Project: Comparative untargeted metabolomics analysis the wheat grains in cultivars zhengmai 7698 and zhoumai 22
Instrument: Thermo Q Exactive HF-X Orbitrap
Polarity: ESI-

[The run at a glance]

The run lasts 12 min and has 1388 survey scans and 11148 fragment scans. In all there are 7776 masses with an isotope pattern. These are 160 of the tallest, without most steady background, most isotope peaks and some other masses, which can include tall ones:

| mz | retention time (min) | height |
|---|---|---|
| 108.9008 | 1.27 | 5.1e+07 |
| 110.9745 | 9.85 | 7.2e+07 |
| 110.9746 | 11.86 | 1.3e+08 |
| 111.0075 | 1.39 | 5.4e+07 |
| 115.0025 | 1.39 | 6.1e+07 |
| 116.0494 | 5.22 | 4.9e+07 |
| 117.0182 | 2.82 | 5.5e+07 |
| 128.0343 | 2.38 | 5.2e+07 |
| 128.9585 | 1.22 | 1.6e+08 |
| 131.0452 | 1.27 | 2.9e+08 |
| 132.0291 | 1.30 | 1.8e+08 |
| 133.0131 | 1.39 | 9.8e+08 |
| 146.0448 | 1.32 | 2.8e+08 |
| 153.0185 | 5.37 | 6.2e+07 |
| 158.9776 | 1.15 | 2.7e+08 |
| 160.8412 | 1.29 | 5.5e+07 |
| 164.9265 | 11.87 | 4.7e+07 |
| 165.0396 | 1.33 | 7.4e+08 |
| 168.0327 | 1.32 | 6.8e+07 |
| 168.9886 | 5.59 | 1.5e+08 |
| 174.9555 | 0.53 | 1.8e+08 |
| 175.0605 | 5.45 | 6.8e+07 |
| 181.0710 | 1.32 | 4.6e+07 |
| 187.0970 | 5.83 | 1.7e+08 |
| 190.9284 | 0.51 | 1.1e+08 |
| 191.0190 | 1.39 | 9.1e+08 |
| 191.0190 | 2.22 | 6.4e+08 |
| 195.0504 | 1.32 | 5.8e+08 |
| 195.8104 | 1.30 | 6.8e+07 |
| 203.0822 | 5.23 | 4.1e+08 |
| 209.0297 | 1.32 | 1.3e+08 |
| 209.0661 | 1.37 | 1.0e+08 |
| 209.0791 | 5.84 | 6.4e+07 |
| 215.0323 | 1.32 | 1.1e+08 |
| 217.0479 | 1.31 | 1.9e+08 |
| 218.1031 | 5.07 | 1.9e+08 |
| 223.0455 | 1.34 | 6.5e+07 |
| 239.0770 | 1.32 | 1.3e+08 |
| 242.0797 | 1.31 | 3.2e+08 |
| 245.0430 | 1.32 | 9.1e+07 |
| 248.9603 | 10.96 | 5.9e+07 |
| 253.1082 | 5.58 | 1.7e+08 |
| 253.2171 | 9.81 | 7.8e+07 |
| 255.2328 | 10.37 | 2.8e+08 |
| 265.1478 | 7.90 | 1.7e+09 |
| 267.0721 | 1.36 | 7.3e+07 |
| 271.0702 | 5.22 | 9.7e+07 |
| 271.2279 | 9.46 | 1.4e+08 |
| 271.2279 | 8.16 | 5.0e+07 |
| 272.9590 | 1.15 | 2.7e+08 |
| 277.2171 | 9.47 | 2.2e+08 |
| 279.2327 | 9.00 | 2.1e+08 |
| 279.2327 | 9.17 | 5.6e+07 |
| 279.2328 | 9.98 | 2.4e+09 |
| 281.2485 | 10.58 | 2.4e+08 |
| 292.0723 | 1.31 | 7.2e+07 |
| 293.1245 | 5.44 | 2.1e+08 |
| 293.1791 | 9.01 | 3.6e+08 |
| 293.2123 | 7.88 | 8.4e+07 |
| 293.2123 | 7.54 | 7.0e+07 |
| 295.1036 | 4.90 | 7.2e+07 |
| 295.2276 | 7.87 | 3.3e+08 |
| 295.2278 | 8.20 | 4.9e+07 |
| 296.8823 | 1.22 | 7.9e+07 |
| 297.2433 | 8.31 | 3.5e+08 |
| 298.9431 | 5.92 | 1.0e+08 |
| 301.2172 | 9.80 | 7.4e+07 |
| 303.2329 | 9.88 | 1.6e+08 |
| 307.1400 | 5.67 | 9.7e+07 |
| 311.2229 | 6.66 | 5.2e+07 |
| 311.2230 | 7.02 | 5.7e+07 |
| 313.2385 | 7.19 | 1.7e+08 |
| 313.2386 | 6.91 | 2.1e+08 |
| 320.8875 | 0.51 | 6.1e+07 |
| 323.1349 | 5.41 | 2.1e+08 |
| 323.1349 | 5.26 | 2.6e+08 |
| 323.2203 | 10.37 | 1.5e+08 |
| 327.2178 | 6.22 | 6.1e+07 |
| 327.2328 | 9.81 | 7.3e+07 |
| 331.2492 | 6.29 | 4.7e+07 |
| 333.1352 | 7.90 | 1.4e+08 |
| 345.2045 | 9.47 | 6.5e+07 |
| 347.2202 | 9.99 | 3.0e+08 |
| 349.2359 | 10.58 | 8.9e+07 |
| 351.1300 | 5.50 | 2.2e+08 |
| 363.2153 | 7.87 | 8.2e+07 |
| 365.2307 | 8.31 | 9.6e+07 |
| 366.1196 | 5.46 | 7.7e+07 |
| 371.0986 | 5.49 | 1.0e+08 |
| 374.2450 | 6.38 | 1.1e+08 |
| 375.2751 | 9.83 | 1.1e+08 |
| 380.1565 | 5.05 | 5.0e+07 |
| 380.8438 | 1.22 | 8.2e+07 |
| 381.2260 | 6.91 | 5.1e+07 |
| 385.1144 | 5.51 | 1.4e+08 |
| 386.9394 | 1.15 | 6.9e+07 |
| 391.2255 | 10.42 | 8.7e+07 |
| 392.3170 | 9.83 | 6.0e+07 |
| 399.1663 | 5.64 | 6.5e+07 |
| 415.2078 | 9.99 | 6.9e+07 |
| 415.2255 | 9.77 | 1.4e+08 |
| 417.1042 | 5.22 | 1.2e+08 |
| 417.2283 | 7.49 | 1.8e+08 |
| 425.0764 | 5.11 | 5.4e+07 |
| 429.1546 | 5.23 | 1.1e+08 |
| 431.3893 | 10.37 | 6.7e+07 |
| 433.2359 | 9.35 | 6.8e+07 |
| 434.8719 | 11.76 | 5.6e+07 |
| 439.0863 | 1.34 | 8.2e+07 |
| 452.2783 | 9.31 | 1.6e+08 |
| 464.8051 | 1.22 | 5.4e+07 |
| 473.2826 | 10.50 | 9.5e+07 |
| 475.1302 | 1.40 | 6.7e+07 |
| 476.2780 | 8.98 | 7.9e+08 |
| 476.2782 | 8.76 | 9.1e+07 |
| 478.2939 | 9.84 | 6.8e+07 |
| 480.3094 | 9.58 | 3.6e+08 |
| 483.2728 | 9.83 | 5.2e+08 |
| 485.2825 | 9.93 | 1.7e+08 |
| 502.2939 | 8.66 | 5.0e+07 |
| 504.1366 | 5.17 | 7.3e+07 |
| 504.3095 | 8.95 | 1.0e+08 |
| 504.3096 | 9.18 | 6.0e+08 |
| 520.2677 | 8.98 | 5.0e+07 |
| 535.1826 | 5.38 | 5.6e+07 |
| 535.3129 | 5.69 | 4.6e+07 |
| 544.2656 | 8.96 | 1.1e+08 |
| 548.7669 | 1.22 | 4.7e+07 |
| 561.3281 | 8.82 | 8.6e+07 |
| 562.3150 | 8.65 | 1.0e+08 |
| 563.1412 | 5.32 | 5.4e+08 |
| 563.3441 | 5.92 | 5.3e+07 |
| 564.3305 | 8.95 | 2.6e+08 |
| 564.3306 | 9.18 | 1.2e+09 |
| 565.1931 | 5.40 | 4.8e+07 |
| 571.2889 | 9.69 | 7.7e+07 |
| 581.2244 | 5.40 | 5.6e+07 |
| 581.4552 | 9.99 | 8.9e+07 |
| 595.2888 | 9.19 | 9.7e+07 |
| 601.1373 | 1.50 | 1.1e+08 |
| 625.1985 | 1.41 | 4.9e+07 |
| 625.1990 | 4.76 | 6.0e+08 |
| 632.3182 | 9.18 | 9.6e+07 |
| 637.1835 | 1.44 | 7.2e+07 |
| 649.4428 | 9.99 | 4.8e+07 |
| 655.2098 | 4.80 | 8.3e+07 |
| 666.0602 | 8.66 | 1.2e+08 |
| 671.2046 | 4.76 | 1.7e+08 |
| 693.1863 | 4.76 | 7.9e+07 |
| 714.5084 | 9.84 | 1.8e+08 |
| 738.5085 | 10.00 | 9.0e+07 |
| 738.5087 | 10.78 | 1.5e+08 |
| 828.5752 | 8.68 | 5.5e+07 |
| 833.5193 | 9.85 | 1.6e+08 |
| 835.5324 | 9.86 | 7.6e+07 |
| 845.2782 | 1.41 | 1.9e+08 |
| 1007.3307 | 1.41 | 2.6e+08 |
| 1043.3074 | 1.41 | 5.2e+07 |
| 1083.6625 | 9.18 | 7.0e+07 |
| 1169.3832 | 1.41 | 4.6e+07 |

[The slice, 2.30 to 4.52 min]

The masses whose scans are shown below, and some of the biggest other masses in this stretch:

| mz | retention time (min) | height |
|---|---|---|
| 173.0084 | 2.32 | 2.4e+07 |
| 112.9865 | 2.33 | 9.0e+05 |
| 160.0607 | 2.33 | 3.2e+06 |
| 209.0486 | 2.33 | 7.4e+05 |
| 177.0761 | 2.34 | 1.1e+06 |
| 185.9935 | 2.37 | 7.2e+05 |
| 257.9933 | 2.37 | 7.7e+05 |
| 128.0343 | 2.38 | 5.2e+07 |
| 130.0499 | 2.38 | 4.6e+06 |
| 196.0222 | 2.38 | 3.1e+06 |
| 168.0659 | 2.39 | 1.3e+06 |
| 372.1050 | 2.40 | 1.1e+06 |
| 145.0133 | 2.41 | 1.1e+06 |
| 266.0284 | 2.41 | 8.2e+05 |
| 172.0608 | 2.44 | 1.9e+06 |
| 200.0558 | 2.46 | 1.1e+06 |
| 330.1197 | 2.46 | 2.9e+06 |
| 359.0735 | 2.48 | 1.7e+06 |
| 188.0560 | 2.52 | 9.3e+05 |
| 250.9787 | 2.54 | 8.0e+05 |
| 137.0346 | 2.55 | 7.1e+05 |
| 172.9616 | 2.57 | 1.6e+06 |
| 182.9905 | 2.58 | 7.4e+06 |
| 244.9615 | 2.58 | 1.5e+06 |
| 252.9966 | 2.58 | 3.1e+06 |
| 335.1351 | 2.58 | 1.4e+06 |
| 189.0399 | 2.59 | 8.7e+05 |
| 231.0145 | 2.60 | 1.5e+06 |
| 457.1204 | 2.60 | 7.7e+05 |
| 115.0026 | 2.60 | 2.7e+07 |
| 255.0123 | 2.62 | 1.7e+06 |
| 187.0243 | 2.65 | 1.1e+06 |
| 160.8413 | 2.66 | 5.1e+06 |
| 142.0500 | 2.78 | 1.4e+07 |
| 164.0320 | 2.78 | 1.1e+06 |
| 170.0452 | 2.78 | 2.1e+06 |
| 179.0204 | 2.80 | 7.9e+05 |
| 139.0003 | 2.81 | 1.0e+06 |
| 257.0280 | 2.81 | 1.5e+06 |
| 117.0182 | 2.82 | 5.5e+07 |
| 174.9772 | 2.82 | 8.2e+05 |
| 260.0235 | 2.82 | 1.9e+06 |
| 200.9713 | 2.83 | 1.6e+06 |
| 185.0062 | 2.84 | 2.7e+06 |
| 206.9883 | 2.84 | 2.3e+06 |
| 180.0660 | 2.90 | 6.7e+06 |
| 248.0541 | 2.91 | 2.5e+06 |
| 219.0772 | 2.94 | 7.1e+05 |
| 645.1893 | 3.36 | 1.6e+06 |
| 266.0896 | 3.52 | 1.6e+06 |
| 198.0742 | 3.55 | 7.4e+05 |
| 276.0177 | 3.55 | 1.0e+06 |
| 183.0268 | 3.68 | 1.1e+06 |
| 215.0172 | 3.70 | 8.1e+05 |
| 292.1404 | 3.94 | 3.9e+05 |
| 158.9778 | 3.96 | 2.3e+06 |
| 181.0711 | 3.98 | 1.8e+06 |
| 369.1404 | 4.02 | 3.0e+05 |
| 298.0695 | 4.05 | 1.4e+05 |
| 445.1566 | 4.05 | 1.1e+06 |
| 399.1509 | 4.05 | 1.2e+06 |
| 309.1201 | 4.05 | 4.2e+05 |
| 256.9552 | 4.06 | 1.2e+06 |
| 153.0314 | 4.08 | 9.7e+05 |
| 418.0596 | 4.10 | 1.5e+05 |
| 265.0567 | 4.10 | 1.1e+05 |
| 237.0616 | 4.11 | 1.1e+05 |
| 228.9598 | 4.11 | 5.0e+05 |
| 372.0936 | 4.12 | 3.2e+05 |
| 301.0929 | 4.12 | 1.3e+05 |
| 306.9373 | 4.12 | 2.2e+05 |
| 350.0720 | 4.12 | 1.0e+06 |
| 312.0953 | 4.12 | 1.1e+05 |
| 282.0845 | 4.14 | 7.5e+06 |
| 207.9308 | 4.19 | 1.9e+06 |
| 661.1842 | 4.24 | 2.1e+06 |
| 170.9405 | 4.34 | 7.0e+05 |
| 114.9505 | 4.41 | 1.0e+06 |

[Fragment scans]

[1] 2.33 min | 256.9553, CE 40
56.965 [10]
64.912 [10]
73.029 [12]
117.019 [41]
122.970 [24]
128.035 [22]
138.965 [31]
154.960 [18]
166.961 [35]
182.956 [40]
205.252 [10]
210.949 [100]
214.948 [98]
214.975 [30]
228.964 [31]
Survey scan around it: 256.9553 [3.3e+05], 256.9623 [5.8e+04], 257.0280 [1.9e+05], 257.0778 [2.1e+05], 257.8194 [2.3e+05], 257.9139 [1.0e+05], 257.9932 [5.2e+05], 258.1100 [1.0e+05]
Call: Reads as inorganic or metal-containing ion. Confidence 0.80. The spectrum may be mixed.

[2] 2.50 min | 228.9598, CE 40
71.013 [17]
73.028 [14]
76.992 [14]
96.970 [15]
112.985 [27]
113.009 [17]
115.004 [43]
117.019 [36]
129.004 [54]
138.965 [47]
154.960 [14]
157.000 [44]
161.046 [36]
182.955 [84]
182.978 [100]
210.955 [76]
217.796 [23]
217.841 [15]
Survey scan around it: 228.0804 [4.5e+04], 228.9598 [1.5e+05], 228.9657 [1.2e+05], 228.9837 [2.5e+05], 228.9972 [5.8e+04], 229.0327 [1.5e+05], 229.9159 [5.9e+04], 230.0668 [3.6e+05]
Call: Reads as inorganic or metal-containing ion. A better scan would help confirm this. Confidence 0.78. The spectrum may be mixed.

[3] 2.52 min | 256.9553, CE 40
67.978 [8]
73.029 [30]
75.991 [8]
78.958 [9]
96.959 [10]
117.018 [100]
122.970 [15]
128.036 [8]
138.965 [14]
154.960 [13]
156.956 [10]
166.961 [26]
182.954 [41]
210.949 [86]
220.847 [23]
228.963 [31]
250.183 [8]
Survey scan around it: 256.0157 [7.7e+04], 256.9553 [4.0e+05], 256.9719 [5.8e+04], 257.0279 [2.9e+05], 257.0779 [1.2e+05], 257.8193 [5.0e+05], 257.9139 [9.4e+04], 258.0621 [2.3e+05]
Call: Reads as inorganic or metal-containing ion. Confidence 0.80. The spectrum may be mixed.

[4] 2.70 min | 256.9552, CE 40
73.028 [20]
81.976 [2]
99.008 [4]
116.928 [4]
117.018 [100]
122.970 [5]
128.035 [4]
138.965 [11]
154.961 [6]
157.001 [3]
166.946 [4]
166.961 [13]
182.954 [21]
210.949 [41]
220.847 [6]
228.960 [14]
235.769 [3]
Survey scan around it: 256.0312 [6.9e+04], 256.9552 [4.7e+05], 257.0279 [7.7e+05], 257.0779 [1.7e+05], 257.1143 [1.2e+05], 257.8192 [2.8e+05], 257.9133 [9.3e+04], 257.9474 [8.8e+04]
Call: Reads as inorganic or metal-containing ion. Confidence 0.80. The spectrum may be mixed.

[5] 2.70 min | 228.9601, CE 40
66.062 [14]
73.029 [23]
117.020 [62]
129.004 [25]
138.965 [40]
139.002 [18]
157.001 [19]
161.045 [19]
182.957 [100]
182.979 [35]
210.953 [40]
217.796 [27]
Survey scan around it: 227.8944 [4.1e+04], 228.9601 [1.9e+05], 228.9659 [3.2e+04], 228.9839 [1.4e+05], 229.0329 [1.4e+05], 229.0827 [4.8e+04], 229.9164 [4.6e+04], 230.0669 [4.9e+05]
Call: Reads as inorganic or metal-containing ion. Confidence 0.80. The spectrum may be mixed.

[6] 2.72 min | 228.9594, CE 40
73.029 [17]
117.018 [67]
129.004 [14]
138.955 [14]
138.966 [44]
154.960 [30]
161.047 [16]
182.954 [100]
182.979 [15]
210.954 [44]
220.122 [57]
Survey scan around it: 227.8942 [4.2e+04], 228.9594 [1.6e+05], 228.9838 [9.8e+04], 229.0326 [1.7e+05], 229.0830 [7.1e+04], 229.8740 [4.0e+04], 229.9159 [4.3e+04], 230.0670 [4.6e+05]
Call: Reads as inorganic or metal-containing ion. Confidence 0.80. The spectrum may be mixed.

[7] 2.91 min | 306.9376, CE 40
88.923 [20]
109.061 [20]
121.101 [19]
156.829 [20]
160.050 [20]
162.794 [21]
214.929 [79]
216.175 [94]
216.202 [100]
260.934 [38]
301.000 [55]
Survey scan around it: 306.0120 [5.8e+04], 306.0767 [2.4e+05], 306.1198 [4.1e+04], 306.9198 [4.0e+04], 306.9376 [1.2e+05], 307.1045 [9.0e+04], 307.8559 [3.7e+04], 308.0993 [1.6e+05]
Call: Reads as inorganic or metal-containing ion. A better scan would help confirm this. Confidence 0.78. The spectrum may be mixed.

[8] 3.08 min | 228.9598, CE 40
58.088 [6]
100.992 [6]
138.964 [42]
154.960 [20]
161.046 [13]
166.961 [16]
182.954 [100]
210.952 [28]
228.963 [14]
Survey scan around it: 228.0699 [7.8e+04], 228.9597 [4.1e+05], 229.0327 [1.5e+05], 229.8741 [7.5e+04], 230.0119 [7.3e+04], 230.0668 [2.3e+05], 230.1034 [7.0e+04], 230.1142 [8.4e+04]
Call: Reads as inorganic or metal-containing ion. Confidence 0.80.

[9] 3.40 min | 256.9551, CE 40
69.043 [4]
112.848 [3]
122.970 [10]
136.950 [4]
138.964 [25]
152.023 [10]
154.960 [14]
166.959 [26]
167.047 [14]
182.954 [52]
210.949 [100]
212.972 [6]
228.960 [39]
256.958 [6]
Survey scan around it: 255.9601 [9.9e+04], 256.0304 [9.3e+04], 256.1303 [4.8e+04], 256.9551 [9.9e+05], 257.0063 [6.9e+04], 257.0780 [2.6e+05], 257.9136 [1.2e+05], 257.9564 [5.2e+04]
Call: Reads as inorganic or metal-containing ion. Confidence 0.80.

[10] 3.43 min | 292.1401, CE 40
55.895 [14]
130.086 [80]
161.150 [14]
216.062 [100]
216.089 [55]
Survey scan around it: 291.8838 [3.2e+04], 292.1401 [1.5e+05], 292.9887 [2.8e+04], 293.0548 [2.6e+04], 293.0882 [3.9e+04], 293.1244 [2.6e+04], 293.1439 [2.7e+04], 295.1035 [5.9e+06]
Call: Tentative composition C12H22NO7-. Confidence 0.52.
Candidates for C12H23NO7 [M-H]-, with the chance of each:
  CC(C)CC(N)C(=O)OC1C(O)C(O)OC(CO)C1O 15%
  something else 85%
Annotated peaks:
  m/z 216.062 C9H12O6-•
  m/z 130.086 C6H12NO2-

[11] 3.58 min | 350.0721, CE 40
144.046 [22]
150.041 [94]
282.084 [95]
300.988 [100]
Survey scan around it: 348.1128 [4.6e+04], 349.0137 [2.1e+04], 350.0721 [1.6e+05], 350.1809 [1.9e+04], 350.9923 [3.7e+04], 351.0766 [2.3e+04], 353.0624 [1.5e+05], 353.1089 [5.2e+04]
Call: Tentative composition C11H13N5NaO7-. Another ion of the same compound would help confirm this.

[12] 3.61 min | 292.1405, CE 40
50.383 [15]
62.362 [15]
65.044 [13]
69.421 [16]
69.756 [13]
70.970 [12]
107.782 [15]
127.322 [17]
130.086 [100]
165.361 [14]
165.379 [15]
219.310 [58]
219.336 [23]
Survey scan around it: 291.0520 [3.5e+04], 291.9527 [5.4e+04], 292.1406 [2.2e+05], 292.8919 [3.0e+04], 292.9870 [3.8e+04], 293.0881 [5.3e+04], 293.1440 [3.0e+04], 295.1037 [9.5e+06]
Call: Likely formula C12H23NO7 ([M-H]-, ion C12H22NO7-). Much of the strong signal is not assigned to this ion.

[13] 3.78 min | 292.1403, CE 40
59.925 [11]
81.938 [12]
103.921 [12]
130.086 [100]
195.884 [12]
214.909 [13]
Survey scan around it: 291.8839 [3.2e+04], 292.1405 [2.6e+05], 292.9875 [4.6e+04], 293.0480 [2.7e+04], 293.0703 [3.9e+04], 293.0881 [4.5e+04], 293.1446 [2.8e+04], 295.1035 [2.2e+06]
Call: Ion formula C12H22NO7-; adduct and structure open. Confidence 0.95.
Candidates for C12H23NO7 [M-H]-, with the chance of each:
  CC(C)CC(N)C(=O)OC1C(O)C(O)OC(CO)C1O 11%
  CC(C)CC(N)C(=O)OCC1OC(O)C(O)C(O)C1O 4%
  something else 85%
Annotated peaks:
  m/z 130.086 C6H12NO2-

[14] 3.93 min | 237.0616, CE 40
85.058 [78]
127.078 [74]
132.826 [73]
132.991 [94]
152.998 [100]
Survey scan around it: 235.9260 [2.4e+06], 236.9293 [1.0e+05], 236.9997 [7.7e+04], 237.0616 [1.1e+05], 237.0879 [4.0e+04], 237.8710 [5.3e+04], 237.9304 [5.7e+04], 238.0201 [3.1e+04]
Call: Tentative composition C8H13O8-. The spectrum may be mixed.

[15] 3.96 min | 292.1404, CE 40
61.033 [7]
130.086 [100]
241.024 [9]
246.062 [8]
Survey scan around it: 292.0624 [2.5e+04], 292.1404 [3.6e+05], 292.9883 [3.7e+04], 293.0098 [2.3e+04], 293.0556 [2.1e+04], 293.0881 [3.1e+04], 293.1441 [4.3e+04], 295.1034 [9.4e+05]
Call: Ion formula C12H22NO7-; adduct and structure open. Confidence 0.98.
Annotated peaks:
  m/z 130.086 C6H12NO2-

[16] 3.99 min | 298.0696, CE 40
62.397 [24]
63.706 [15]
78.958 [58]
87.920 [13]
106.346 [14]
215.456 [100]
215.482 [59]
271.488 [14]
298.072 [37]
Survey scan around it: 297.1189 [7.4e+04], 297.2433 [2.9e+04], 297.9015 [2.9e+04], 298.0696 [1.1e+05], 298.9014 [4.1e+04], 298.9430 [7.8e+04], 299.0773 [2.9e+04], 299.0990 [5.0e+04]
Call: Ion formula C9H17NO8P-; adduct and structure open. A better scan would help confirm this. Much of the strong signal is not assigned to this ion.

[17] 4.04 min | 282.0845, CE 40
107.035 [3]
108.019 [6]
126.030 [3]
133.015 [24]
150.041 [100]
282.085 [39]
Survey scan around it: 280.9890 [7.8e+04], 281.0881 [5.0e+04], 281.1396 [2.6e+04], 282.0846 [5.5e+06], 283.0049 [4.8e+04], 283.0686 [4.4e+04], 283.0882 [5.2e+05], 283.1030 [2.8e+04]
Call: Level 2: Guanosine | C10H13N5O5 | [M-H]- | N=c1nc(O)c2ncn(C3OC(CO)C(O)C3O)c2[nH]1. (Nucleosides, nucleotides, and analogues / Purine nucleosides).
Annotated peaks:
  m/z 282.085 precursor
  m/z 150.041 C5H4N5O-
  m/z 126.030 C4H4N3O2-
  m/z 108.019 C4H2N3O-

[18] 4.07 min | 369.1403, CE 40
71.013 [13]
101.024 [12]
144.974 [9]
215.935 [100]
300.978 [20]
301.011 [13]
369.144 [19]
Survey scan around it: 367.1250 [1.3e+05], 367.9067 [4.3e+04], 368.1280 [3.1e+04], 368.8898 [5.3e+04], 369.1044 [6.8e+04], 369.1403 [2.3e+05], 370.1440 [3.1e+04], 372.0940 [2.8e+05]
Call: Tentative composition C14H25O11-. Much of the strong signal is not assigned to this ion.

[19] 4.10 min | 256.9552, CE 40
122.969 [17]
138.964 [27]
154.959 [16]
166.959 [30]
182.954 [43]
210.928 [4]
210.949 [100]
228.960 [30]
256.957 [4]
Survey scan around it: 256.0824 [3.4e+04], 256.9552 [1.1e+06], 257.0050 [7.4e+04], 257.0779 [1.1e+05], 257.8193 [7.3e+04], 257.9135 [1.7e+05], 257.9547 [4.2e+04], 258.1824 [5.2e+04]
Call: Reads as inorganic or metal-containing ion. Confidence 0.80.

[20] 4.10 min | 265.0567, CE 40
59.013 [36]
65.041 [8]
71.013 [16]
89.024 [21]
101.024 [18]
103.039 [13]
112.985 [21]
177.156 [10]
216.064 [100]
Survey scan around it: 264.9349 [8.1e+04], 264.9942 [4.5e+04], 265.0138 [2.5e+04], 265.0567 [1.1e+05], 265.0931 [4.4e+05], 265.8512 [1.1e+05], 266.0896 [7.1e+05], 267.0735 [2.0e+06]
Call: Tentative composition C9H13O9-. The spectrum may be mixed.

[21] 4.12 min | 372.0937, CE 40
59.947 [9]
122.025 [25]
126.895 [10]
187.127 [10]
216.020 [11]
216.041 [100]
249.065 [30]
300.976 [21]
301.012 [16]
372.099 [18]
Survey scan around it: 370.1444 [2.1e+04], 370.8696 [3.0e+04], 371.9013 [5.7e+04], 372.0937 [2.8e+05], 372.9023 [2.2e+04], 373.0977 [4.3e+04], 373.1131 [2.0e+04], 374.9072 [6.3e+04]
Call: Tentative composition C15H18NO10-. A better scan would help confirm this. Confidence 0.88.
Annotated peaks:
  m/z 216.041 C12H8O4-•
  m/z 122.025 C6H4NO2-

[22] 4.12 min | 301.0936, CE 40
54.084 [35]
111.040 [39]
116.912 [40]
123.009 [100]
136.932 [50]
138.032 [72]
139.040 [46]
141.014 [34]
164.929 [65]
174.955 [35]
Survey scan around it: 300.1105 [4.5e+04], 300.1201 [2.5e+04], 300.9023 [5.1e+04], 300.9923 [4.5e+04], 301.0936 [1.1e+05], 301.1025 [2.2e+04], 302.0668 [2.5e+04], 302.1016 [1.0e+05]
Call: Tentative composition C13H17O8-. A better scan would help confirm this. The spectrum may be mixed.

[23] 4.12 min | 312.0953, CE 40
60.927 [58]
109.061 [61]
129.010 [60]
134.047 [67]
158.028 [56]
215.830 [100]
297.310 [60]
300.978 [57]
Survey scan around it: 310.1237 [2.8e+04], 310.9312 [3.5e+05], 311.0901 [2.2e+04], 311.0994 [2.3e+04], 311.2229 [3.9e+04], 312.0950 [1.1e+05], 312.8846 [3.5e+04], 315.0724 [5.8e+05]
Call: Ion formula C11H14N5O6-; adduct and structure open. Another ion of the same compound would help confirm this. Much of the strong signal is not assigned to this ion.

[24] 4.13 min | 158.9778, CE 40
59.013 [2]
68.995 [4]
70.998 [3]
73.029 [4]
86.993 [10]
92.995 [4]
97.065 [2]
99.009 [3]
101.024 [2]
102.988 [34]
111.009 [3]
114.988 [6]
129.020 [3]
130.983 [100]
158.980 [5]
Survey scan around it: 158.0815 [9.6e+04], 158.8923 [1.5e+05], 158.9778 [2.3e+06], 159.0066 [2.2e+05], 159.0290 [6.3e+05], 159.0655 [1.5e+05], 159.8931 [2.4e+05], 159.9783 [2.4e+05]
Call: Likely magnesium adduct ion: MgC3H3O6-. Confidence 0.86.

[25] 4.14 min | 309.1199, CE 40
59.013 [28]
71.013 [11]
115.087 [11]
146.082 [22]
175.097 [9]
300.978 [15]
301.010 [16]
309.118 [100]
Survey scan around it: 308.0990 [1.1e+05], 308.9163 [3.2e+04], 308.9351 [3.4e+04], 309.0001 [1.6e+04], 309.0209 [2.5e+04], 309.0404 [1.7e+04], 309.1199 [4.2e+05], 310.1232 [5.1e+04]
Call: Tentative composition C12H21O9-. A better scan would help confirm this.

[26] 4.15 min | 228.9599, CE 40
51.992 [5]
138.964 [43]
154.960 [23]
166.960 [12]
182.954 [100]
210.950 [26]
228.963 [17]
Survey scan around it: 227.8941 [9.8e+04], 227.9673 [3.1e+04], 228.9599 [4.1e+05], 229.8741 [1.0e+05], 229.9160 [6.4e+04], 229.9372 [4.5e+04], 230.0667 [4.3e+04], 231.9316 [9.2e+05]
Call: Reads as inorganic or metal-containing ion. Confidence 0.80.

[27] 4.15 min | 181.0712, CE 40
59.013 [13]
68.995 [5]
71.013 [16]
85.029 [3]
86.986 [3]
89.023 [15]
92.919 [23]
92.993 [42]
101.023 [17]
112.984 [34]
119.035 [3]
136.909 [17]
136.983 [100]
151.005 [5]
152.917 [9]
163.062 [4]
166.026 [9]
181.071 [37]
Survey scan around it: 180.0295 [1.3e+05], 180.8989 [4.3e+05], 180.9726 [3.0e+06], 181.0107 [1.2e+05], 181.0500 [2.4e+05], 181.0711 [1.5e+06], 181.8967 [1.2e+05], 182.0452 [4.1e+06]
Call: Tentative composition C6H13O6-. A better scan would help confirm this. Much of the strong signal is not assigned to this ion. The spectrum may be mixed.

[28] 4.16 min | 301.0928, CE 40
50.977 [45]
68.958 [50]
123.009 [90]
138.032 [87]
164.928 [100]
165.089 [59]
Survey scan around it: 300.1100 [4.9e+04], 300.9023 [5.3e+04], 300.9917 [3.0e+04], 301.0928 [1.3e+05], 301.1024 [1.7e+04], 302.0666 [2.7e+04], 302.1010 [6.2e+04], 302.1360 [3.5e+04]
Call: Tentative composition C13H17O8-. Much of the strong signal is not assigned to this ion.

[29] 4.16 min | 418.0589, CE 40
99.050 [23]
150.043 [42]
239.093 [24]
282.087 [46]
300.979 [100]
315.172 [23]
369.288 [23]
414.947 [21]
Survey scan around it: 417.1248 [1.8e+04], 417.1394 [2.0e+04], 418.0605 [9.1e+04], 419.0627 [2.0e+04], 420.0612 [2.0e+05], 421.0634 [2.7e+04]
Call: Tentative composition C16H14ClN7O3P-.

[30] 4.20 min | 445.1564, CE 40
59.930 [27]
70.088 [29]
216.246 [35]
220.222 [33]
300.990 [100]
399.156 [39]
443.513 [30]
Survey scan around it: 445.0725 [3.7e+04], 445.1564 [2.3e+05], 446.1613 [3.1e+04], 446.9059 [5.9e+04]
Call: Tentative composition C16H29O14-. A better scan would help confirm this. Much of the strong signal is not assigned to this ion.

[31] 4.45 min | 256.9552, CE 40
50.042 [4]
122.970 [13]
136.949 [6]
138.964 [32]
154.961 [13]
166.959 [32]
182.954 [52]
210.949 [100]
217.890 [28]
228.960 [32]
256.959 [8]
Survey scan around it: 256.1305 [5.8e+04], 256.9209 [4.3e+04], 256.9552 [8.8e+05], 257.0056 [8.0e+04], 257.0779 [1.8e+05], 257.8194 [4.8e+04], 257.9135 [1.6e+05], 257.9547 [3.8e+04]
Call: Reads as inorganic or metal-containing ion. Confidence 0.80.

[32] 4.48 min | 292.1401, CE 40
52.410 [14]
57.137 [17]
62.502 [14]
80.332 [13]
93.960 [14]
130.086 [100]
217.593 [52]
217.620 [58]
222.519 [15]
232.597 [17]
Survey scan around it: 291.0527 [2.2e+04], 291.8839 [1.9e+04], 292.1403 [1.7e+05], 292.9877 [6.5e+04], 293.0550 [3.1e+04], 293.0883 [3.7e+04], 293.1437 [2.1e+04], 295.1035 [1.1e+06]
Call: Ion formula C12H22NO7-; adduct and structure open. A better scan would help confirm this. Much of the strong signal is not assigned to this ion.

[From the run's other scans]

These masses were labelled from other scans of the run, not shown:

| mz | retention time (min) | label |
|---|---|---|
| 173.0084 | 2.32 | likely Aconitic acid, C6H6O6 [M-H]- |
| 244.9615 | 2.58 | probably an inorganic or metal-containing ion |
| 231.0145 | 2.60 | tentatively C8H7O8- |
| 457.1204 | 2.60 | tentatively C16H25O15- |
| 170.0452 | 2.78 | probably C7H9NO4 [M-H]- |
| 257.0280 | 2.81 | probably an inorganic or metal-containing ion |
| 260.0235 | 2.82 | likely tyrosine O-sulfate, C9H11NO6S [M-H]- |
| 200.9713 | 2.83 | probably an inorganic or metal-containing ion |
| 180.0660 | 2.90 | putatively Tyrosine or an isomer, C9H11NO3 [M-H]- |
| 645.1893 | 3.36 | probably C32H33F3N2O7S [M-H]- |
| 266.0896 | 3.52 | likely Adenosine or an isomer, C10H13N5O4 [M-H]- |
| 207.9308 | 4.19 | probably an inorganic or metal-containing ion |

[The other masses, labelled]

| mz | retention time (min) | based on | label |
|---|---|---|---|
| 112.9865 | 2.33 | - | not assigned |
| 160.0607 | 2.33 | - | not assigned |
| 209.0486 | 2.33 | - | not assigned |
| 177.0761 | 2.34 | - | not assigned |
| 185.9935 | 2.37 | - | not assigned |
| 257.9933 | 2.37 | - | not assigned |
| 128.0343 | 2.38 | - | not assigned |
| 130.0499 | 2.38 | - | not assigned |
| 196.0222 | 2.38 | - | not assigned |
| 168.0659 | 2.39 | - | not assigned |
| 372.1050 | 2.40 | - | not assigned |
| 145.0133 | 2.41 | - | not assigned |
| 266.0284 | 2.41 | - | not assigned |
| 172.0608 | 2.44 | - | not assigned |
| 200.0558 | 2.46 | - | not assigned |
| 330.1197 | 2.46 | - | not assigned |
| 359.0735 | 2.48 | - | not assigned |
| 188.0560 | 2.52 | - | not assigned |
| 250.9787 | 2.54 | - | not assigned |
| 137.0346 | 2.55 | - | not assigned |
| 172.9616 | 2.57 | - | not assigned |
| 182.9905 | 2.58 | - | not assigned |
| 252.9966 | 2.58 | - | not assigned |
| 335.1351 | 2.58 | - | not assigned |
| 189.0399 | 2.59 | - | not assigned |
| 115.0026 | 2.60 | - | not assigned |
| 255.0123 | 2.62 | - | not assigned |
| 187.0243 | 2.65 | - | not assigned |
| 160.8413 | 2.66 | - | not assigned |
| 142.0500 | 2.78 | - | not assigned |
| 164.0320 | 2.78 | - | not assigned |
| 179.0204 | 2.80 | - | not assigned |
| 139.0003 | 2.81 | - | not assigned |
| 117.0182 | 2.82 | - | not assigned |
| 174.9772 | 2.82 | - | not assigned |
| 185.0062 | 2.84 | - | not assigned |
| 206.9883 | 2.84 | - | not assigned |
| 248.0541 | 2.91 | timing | probably [M-H+HCOONa]- of the molecule that gives 180.0660 (putatively Tyrosine or an isomer) |
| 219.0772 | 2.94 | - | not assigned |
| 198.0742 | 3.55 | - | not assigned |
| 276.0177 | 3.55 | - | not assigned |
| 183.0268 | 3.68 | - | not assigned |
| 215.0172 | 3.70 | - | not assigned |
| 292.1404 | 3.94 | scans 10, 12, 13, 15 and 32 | probably C12H23NO7 [M-H]- (the spectrum may be mixed) |
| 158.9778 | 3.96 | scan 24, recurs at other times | probably a magnesium adduct ion (perhaps background, or a peak's tail) |
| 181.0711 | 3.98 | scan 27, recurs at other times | tentatively C6H13O6- (the spectrum may be mixed) (perhaps background, or a peak's tail) |
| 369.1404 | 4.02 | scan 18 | tentatively C14H25O11- (the spectrum may be mixed) |
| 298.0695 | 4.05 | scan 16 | probably C9H17NO8P- (the spectrum may be mixed) |
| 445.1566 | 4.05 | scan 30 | tentatively C16H29O14- (the spectrum may be mixed) |
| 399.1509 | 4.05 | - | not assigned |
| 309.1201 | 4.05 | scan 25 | tentatively C12H21O9- |
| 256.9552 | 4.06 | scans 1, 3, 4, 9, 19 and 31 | probably an inorganic or metal-containing ion |
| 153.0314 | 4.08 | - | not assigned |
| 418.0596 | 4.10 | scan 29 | tentatively C16H14ClN7O3P- |
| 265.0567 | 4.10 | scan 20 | tentatively C9H13O9- (the spectrum may be mixed) |
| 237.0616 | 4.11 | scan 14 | tentatively C8H13O8- (the spectrum may be mixed) |
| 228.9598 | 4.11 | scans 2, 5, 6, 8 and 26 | probably an inorganic or metal-containing ion |
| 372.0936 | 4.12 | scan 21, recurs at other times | tentatively C15H18NO10- (perhaps background, or a peak's tail) |
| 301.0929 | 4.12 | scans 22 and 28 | tentatively C13H17O8- (the spectrum may be mixed) |
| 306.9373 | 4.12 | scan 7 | probably an inorganic or metal-containing ion |
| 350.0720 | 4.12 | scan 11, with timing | probably [M-H+HCOONa]- of the molecule that gives 282.0845 (putatively Guanosine) |
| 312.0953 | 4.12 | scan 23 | probably C11H14N5O6- (the spectrum may be mixed) |
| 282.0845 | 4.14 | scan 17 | putatively Guanosine, C10H13N5O5 [M-H]- |
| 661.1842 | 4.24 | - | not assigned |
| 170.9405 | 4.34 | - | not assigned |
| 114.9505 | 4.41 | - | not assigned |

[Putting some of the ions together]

- At 2.90 min, 2 masses probably come from one molecule, putatively Tyrosine or an isomer (C9H11NO3): 180.0660 [M-H]- and 248.0541 [M-H+HCOONa]-.
- At 4.14 min, 2 masses probably come from one molecule, putatively Guanosine (C10H13N5O5): 282.0845 [M-H]- and 350.0720 [M-H+HCOONa]-.